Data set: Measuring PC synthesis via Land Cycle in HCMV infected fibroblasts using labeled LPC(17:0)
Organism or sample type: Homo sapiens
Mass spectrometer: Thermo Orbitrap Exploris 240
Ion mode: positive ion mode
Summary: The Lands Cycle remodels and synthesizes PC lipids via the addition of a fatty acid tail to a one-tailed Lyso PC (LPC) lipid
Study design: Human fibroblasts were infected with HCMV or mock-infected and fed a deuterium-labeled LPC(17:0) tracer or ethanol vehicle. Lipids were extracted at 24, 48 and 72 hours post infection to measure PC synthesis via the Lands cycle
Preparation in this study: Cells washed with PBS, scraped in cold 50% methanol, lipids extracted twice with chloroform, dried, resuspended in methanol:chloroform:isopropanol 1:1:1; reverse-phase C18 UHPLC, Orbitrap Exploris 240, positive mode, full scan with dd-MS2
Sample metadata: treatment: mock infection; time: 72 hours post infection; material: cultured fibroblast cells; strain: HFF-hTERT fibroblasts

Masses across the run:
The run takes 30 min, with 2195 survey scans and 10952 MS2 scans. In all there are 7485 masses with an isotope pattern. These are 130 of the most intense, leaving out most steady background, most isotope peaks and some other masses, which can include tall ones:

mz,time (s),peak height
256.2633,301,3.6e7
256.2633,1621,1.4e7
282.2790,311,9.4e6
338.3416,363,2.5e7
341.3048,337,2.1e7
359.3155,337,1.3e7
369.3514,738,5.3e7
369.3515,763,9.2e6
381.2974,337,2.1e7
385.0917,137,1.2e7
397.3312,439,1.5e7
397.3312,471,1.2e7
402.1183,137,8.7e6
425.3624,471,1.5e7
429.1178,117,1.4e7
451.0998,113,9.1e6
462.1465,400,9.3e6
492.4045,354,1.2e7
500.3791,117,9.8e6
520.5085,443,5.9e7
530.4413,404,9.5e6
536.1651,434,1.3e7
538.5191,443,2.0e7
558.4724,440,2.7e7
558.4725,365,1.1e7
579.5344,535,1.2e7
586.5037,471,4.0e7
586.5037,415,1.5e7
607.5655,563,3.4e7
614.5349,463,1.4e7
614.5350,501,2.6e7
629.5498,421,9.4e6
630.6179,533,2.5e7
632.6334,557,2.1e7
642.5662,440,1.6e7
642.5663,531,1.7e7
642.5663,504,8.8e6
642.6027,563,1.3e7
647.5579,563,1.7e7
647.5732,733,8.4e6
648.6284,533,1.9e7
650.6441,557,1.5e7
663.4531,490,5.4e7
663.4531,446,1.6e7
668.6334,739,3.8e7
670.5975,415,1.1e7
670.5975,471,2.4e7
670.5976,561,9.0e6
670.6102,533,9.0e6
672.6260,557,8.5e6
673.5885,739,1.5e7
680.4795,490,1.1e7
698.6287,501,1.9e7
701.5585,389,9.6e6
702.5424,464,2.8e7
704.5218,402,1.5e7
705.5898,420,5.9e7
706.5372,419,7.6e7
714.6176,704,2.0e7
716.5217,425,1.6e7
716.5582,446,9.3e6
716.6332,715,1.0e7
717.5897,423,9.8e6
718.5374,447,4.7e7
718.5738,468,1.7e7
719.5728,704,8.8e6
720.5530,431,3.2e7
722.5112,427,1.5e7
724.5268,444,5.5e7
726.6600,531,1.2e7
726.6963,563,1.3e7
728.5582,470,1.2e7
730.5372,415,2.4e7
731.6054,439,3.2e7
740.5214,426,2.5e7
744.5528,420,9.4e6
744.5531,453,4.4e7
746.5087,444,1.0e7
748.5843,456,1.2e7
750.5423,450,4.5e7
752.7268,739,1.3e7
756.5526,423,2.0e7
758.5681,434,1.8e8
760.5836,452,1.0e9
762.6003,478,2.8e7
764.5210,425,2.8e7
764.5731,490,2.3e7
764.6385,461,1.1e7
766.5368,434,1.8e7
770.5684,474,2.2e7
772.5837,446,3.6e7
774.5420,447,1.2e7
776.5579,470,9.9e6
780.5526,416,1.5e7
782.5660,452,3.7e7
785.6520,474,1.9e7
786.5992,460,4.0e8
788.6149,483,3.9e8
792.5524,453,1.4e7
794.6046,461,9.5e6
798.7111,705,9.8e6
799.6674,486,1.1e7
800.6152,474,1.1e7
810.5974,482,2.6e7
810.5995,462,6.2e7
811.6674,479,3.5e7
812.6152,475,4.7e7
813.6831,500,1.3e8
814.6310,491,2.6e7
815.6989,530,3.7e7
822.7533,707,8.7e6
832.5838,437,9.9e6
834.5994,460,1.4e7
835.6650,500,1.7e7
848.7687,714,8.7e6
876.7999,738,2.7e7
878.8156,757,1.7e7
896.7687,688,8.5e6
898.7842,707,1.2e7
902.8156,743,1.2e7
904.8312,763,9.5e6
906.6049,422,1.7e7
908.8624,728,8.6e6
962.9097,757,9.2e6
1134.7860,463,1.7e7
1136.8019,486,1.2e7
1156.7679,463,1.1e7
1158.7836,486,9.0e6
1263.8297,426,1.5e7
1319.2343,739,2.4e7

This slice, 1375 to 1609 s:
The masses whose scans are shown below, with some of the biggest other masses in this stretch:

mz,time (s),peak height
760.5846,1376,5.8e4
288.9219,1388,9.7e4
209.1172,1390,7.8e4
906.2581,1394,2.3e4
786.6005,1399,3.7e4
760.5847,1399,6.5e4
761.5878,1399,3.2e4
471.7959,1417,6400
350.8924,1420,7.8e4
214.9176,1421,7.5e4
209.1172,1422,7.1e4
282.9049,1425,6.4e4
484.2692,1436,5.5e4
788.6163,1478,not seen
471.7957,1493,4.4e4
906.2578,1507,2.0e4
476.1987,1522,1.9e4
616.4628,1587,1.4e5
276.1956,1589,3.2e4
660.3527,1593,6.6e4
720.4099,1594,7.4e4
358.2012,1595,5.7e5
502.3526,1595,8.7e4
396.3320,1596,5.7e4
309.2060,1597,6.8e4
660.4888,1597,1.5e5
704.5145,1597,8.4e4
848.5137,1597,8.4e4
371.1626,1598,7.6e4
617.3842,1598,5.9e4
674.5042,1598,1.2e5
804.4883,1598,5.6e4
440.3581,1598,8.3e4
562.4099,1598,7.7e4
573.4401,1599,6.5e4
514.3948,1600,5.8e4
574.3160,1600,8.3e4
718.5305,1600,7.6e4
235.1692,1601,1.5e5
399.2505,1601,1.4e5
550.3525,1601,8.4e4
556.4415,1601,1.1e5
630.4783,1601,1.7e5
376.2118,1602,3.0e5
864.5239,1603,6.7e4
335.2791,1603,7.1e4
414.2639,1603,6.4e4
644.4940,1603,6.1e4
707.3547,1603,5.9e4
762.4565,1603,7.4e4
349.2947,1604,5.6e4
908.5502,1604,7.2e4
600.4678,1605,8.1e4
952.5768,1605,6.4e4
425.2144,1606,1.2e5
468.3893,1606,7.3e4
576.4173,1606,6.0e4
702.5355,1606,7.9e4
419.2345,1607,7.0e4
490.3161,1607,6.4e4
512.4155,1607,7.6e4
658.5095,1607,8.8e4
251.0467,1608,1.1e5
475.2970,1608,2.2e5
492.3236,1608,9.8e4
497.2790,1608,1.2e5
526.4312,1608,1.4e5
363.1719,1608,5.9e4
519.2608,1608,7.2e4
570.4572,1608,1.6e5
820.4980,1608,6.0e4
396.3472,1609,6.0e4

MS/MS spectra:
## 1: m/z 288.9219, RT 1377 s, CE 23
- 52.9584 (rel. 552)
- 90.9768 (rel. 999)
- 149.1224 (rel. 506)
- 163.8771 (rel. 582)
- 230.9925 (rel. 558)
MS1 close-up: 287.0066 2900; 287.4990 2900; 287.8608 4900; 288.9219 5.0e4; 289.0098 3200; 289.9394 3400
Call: Likely inorganic or metal-containing ion. Estimated probability 0.65.

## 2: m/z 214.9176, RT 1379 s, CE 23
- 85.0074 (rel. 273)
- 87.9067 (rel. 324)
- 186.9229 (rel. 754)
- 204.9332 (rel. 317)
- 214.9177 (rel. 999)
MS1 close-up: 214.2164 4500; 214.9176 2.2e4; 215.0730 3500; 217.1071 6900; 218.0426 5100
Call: Likely inorganic or metal-containing ion. Estimated probability 0.65.

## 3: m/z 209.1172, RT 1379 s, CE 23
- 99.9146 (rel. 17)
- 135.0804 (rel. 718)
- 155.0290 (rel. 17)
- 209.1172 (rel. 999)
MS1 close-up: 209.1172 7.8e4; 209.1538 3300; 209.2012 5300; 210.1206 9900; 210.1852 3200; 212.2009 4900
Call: The ion is C12H17O3+. Estimated probability 0.97.
Peaks:
  209.1172 precursor
  135.0804 C9H11O+ (loss of C3H6O2)

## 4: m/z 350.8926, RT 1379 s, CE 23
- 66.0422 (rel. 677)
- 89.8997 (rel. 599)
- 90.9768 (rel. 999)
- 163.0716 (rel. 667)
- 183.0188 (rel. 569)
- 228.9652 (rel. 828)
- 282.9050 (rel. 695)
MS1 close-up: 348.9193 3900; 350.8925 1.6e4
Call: Likely inorganic or metal-containing ion. This scan alone may not settle the call. Estimated probability 0.78.

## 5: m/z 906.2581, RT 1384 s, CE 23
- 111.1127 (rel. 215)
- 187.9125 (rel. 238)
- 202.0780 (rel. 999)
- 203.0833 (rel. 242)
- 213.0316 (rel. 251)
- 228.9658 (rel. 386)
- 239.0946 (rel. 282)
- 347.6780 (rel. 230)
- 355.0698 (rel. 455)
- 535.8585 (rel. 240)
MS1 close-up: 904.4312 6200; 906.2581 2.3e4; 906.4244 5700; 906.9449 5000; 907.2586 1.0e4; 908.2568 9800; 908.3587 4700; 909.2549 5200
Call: Likely siloxane background ion. This scan alone may not settle the call. Estimated probability 0.93.

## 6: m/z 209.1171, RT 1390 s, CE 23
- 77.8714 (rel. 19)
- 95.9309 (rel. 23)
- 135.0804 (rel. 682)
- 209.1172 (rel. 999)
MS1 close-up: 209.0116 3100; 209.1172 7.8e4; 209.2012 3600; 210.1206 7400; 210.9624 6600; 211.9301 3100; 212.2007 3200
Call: The ion is C12H17O3+. Estimated probability 0.98.
Peaks:
  209.1172 precursor
  135.0804 C9H11O+ (loss of C3H6O2)

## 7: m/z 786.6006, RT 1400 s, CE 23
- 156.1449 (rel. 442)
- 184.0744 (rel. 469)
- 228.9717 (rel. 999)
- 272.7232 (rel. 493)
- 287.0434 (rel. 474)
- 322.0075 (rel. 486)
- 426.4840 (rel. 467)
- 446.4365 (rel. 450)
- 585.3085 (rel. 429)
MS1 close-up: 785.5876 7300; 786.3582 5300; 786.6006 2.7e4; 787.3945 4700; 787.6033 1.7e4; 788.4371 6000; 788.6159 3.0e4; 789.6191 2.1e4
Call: Tentative composition C44H85NO8P+. Much of the strong signal is not assigned to this ion.

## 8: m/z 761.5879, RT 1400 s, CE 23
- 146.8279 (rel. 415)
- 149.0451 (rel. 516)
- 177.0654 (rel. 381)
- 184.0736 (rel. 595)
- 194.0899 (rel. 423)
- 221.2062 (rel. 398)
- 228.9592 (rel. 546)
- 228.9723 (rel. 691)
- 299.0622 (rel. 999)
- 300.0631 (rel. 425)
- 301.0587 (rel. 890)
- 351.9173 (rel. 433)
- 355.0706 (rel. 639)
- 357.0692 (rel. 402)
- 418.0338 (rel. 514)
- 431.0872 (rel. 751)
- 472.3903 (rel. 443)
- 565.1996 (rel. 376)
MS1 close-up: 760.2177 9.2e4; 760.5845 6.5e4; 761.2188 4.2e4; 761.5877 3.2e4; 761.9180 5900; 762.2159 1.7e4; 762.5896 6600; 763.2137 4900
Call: Tentative composition C42H83NO8P+. What was isolated is the M+1 isotope of that ion. The spectrum may be mixed.

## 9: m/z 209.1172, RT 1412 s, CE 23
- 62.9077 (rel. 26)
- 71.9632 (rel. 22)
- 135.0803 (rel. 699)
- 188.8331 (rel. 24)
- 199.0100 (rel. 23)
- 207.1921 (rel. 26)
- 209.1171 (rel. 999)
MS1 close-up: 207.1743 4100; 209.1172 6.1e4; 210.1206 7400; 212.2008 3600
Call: The ion is C12H17O3+. Estimated probability 0.96.
Peaks:
  209.1171 precursor
  135.0803 C9H11O+ (loss of C3H6O2)
Candidates for C12H16O3 [M+H]+, with the chance of each:
  ethyl 2-(4-methoxyphenyl)propanoate, CCOC(=O)C(C)c1ccc(OC)cc1 (10%)
  not listed (90%)

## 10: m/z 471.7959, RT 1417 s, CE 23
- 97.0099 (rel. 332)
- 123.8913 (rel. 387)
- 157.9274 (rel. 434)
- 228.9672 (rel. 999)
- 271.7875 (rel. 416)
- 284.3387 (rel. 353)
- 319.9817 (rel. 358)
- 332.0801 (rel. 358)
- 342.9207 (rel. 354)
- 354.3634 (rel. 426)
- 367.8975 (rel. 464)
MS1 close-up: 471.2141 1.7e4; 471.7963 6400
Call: Likely inorganic or metal-containing ion. Estimated probability 0.65. The spectrum may be mixed.

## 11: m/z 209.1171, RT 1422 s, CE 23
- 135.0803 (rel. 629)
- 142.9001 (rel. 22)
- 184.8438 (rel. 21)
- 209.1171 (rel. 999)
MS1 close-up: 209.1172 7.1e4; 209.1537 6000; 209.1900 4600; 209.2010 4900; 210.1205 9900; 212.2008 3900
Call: The ion is C12H17O3+. Estimated probability 0.98.
Peaks:
  209.1171 precursor
  135.0803 C9H11O+ (loss of C3H6O2)

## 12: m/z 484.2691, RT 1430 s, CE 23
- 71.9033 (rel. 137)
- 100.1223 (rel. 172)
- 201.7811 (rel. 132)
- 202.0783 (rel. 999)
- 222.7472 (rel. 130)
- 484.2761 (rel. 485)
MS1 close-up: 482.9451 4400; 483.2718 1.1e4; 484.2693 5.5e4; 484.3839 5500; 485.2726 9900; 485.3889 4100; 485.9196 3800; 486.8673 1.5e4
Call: Ranked ion formulas (unconfirmed): C20H44N3O6P2+ 0.28.

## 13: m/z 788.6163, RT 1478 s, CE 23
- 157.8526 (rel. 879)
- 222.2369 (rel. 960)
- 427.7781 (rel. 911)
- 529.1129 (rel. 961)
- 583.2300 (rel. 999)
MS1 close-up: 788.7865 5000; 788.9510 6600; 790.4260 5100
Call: Tentative composition C44H87NO8P+. Much of the strong signal is not assigned to this ion.

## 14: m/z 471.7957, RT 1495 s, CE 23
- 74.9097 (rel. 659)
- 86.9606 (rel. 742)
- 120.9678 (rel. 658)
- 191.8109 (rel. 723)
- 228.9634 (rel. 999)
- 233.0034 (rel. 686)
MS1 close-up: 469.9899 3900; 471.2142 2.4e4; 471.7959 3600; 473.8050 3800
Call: Likely inorganic or metal-containing ion. Estimated probability 0.65. The spectrum may be mixed.

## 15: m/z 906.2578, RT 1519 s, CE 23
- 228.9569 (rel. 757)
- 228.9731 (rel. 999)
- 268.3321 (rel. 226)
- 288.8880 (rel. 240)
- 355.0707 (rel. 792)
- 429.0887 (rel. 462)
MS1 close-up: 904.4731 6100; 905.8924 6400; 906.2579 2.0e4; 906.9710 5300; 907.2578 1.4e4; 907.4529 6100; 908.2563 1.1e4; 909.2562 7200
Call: Likely siloxane background ion. Estimated probability 0.95.

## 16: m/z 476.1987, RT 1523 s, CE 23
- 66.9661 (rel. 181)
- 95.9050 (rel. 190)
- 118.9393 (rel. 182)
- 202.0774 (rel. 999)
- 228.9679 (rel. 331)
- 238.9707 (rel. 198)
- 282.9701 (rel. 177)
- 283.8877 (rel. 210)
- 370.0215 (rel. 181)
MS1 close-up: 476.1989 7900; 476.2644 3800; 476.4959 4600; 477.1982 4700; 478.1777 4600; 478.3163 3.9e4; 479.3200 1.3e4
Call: No annotation. The spectrum may be mixed.

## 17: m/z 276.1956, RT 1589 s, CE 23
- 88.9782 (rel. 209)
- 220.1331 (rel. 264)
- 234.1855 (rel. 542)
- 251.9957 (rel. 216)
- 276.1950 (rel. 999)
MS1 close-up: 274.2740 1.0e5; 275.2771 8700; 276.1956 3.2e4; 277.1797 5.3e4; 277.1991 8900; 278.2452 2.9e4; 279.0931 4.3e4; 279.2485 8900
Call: The ion is C17H26NO2+. Estimated probability 0.97.
Peaks:
  276.1950 precursor
  234.1855 C15H24NO+ (loss of C2H2O)
  220.1331 C13H18NO2+ (loss of C4H8)

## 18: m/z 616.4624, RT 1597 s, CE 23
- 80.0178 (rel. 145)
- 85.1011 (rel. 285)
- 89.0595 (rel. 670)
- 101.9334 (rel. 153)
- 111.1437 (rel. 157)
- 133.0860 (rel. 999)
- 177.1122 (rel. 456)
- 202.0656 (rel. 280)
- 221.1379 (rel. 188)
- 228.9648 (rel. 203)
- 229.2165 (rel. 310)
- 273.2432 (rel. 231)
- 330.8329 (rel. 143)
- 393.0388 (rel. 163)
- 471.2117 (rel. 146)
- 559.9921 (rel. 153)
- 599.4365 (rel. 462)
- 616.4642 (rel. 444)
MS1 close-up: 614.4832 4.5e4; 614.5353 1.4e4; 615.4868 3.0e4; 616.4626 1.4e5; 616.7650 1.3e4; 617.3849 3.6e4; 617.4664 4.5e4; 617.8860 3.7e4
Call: C30H66NO11+; most likely C30H62O11 as [M+NH4]+. No structure assigned. Estimated probability 0.94. Likely class: Organooxygen compounds.
Peaks:
  616.4642 precursor
  599.4365 C30H63O11+ (loss of NH3)
  273.2432 C16H33O3+
  229.2165 C14H29O2+
  221.1379 C10H21O5+
  177.1122 C8H17O4+
  133.0860 C6H13O3+
  89.0595 C4H9O2+
  85.1011 C6H13+
Candidates for C30H62O11 [M+NH4]+, with the chance of each:
  CCCCCCCCCCOCCOCCOCCOCCOCCOCCOCCOCCOCCOCCO (51%)
  not listed (49%)

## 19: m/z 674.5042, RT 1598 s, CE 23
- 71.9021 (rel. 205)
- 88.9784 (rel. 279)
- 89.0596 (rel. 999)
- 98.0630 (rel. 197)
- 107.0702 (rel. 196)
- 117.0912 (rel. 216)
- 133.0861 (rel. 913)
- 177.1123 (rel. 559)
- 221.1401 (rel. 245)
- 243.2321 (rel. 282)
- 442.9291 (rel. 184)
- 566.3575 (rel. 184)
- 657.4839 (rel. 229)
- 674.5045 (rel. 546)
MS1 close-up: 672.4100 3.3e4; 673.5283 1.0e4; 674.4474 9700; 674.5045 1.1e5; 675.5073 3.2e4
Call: The ion is C33H72NO12+. Estimated probability 0.98. Likely class: Organooxygen compounds.
Peaks:
  674.5045 precursor
  243.2321 C15H31O2+
  221.1401 C13H19NO2+•
  177.1123 C8H17O4+
  133.0861 C6H13O3+
  117.0912 C6H13O2+
  107.0702 C4H11O3+
  89.0596 C4H9O2+

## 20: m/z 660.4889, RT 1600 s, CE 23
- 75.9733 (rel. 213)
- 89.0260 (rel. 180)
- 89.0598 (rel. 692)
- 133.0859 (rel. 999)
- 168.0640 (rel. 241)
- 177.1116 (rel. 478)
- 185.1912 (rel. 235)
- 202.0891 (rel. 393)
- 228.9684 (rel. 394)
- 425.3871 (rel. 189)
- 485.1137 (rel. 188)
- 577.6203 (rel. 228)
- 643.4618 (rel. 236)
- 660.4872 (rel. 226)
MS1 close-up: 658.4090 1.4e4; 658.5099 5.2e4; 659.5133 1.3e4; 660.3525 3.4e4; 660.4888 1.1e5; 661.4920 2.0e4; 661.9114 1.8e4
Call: Tentative composition C32H70NO12+. Estimated probability 0.59.
Peaks:
  660.4872 precursor
  643.4618 C32H67O12+ (loss of NH3)
  177.1116 C8H17O4+
  133.0859 C6H13O3+
  89.0598 C4H9O2+

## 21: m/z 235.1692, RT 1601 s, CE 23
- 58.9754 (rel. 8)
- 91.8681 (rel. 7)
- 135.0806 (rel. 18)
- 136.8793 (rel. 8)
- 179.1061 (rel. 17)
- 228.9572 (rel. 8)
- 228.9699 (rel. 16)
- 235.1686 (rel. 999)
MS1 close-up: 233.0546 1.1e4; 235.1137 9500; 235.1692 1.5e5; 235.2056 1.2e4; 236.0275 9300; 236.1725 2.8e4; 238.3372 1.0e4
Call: The ion is C15H23O2+. This scan alone may not settle the call.

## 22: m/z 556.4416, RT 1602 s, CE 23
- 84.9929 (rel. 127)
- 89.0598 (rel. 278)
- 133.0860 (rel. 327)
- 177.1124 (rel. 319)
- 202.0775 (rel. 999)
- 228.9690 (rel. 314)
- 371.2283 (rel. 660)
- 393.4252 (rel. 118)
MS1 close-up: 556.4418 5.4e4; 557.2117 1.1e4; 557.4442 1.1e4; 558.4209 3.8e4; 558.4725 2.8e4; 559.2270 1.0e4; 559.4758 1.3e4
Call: C28H62NO9+; most likely C28H58O9 as [M+NH4]+. No structure assigned. Estimated probability 0.95. Likely class: Organooxygen compounds.
Peaks:
  371.2283 C16H35O9+
  177.1124 C8H17O4+
  133.0860 C6H13O3+
  89.0598 C4H9O2+
  84.9929 C3HO3+
Candidates for C28H58O9 [M+NH4]+, with the chance of each:
  Octaethylene glycol monododecyl ether, CCCCCCCCCCCCOCCOCCOCCOCCOCCOCCOCCOCCO (52%)
  CC(C)CC(C)CC(CC(C)C)OCCOCCOCCOCCOCCOCCOCCOCCO (4%)
  not listed (44%)

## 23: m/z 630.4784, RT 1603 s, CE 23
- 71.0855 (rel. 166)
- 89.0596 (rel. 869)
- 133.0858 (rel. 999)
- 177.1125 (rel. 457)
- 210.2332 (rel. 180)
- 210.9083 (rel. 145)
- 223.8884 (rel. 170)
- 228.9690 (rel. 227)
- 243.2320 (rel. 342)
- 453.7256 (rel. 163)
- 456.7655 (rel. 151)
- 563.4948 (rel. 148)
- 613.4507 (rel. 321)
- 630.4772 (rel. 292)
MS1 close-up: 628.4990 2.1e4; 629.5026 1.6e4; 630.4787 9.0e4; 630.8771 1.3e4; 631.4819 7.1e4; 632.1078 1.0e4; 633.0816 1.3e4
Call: Unknown.

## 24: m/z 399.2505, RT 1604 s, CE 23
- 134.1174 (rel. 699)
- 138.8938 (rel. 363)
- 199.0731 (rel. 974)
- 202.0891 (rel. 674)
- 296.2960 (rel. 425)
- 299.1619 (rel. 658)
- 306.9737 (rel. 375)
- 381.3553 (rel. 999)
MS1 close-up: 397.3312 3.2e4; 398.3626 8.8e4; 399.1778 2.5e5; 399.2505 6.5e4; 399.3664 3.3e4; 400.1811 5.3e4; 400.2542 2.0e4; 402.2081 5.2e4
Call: Tentative composition C18H40O7P+. The spectrum may be mixed.

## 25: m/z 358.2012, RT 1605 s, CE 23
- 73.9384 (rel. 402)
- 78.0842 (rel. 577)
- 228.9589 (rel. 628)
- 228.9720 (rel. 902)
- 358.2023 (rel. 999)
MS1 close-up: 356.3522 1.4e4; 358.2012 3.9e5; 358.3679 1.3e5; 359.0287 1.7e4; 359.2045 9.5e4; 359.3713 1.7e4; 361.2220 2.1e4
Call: Tentative composition C21H28NO4+.

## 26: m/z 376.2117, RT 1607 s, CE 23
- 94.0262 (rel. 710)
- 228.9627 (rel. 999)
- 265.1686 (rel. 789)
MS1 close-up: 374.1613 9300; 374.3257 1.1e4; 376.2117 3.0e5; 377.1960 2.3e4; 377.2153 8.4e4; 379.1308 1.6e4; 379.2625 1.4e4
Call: Tentative composition C21H30NO5+.

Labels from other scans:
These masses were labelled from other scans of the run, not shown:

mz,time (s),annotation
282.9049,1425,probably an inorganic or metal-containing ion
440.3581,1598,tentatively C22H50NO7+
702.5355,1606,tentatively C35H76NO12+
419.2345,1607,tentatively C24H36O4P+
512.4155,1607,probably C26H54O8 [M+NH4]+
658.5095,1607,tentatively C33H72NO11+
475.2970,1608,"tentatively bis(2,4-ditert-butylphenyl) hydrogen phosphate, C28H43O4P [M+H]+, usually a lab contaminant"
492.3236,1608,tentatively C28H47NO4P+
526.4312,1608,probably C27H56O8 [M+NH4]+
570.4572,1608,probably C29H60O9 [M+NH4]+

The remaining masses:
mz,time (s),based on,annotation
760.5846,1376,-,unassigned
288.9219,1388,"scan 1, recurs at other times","probably an inorganic or metal-containing ion (perhaps background, or a peak's tail)"
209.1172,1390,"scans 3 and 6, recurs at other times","C12H17O3+ (perhaps background, or a peak's tail)"
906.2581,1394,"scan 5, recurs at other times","probably a siloxane background ion (perhaps background, or a peak's tail)"
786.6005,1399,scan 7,tentatively C44H85NO8P+ (the spectrum may be mixed)
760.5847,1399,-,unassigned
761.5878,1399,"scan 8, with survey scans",probably an isotope peak of 760.5847
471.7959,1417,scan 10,probably an inorganic or metal-containing ion
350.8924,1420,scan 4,probably an inorganic or metal-containing ion
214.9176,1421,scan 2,probably an inorganic or metal-containing ion
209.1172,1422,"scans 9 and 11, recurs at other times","C12H17O3+ (perhaps background, or a peak's tail)"
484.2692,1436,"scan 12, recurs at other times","unassigned (perhaps background, or a peak's tail)"
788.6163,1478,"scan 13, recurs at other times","tentatively C44H87NO8P+ (the spectrum may be mixed) (not in the survey scan, so doubtful) (perhaps background, or a peak's tail)"
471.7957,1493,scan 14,probably an inorganic or metal-containing ion
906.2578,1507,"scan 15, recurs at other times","probably a siloxane background ion (perhaps background, or a peak's tail)"
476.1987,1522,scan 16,unassigned
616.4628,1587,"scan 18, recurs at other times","probably C30H62O11 [M+NH4]+ (perhaps background, or a peak's tail)"
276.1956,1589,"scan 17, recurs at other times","C17H26NO2+ (perhaps background, or a peak's tail)"
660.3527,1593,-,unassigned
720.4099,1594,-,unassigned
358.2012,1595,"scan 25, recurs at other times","tentatively C21H28NO4+ (perhaps background, or a peak's tail)"
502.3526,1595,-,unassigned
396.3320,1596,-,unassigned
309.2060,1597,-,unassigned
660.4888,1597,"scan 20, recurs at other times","tentatively C32H70NO12+ (perhaps background, or a peak's tail)"
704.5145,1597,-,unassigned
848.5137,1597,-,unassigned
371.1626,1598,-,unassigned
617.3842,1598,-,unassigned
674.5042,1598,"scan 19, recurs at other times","C33H72NO12+ (perhaps background, or a peak's tail)"
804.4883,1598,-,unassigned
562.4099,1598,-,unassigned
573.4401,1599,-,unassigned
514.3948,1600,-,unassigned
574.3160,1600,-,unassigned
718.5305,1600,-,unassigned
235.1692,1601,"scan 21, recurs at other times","probably C15H23O2+ (perhaps background, or a peak's tail)"
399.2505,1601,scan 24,tentatively C18H40O7P+ (the spectrum may be mixed)
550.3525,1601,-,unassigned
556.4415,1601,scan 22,probably C28H58O9 [M+NH4]+
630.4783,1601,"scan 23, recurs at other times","unassigned (perhaps background, or a peak's tail)"
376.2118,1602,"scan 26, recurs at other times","tentatively C21H30NO5+ (perhaps background, or a peak's tail)"
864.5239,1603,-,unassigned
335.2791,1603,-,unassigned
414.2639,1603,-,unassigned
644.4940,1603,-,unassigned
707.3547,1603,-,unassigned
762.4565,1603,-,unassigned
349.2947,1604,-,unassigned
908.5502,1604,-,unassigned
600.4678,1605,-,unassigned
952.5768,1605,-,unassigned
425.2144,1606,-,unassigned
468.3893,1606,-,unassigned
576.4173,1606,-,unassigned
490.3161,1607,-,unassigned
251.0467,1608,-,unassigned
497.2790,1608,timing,"probably [M+Na]+ of the molecule that gives 475.2970 (C28H43O4P), usually a lab contaminant"
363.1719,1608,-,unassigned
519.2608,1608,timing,"probably [M+2Na-H]+ of the molecule that gives 475.2970 (C28H43O4P), usually a lab contaminant"
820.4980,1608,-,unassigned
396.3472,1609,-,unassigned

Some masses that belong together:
- At 1608 s, 3 masses probably come from one molecule, tentatively bis(2,4-ditert-butylphenyl) hydrogen phosphate (C28H43O4P), usually a lab contaminant: 475.2970 [M+H]+, 497.2790 [M+Na]+ and 519.2608 [M+2Na-H]+.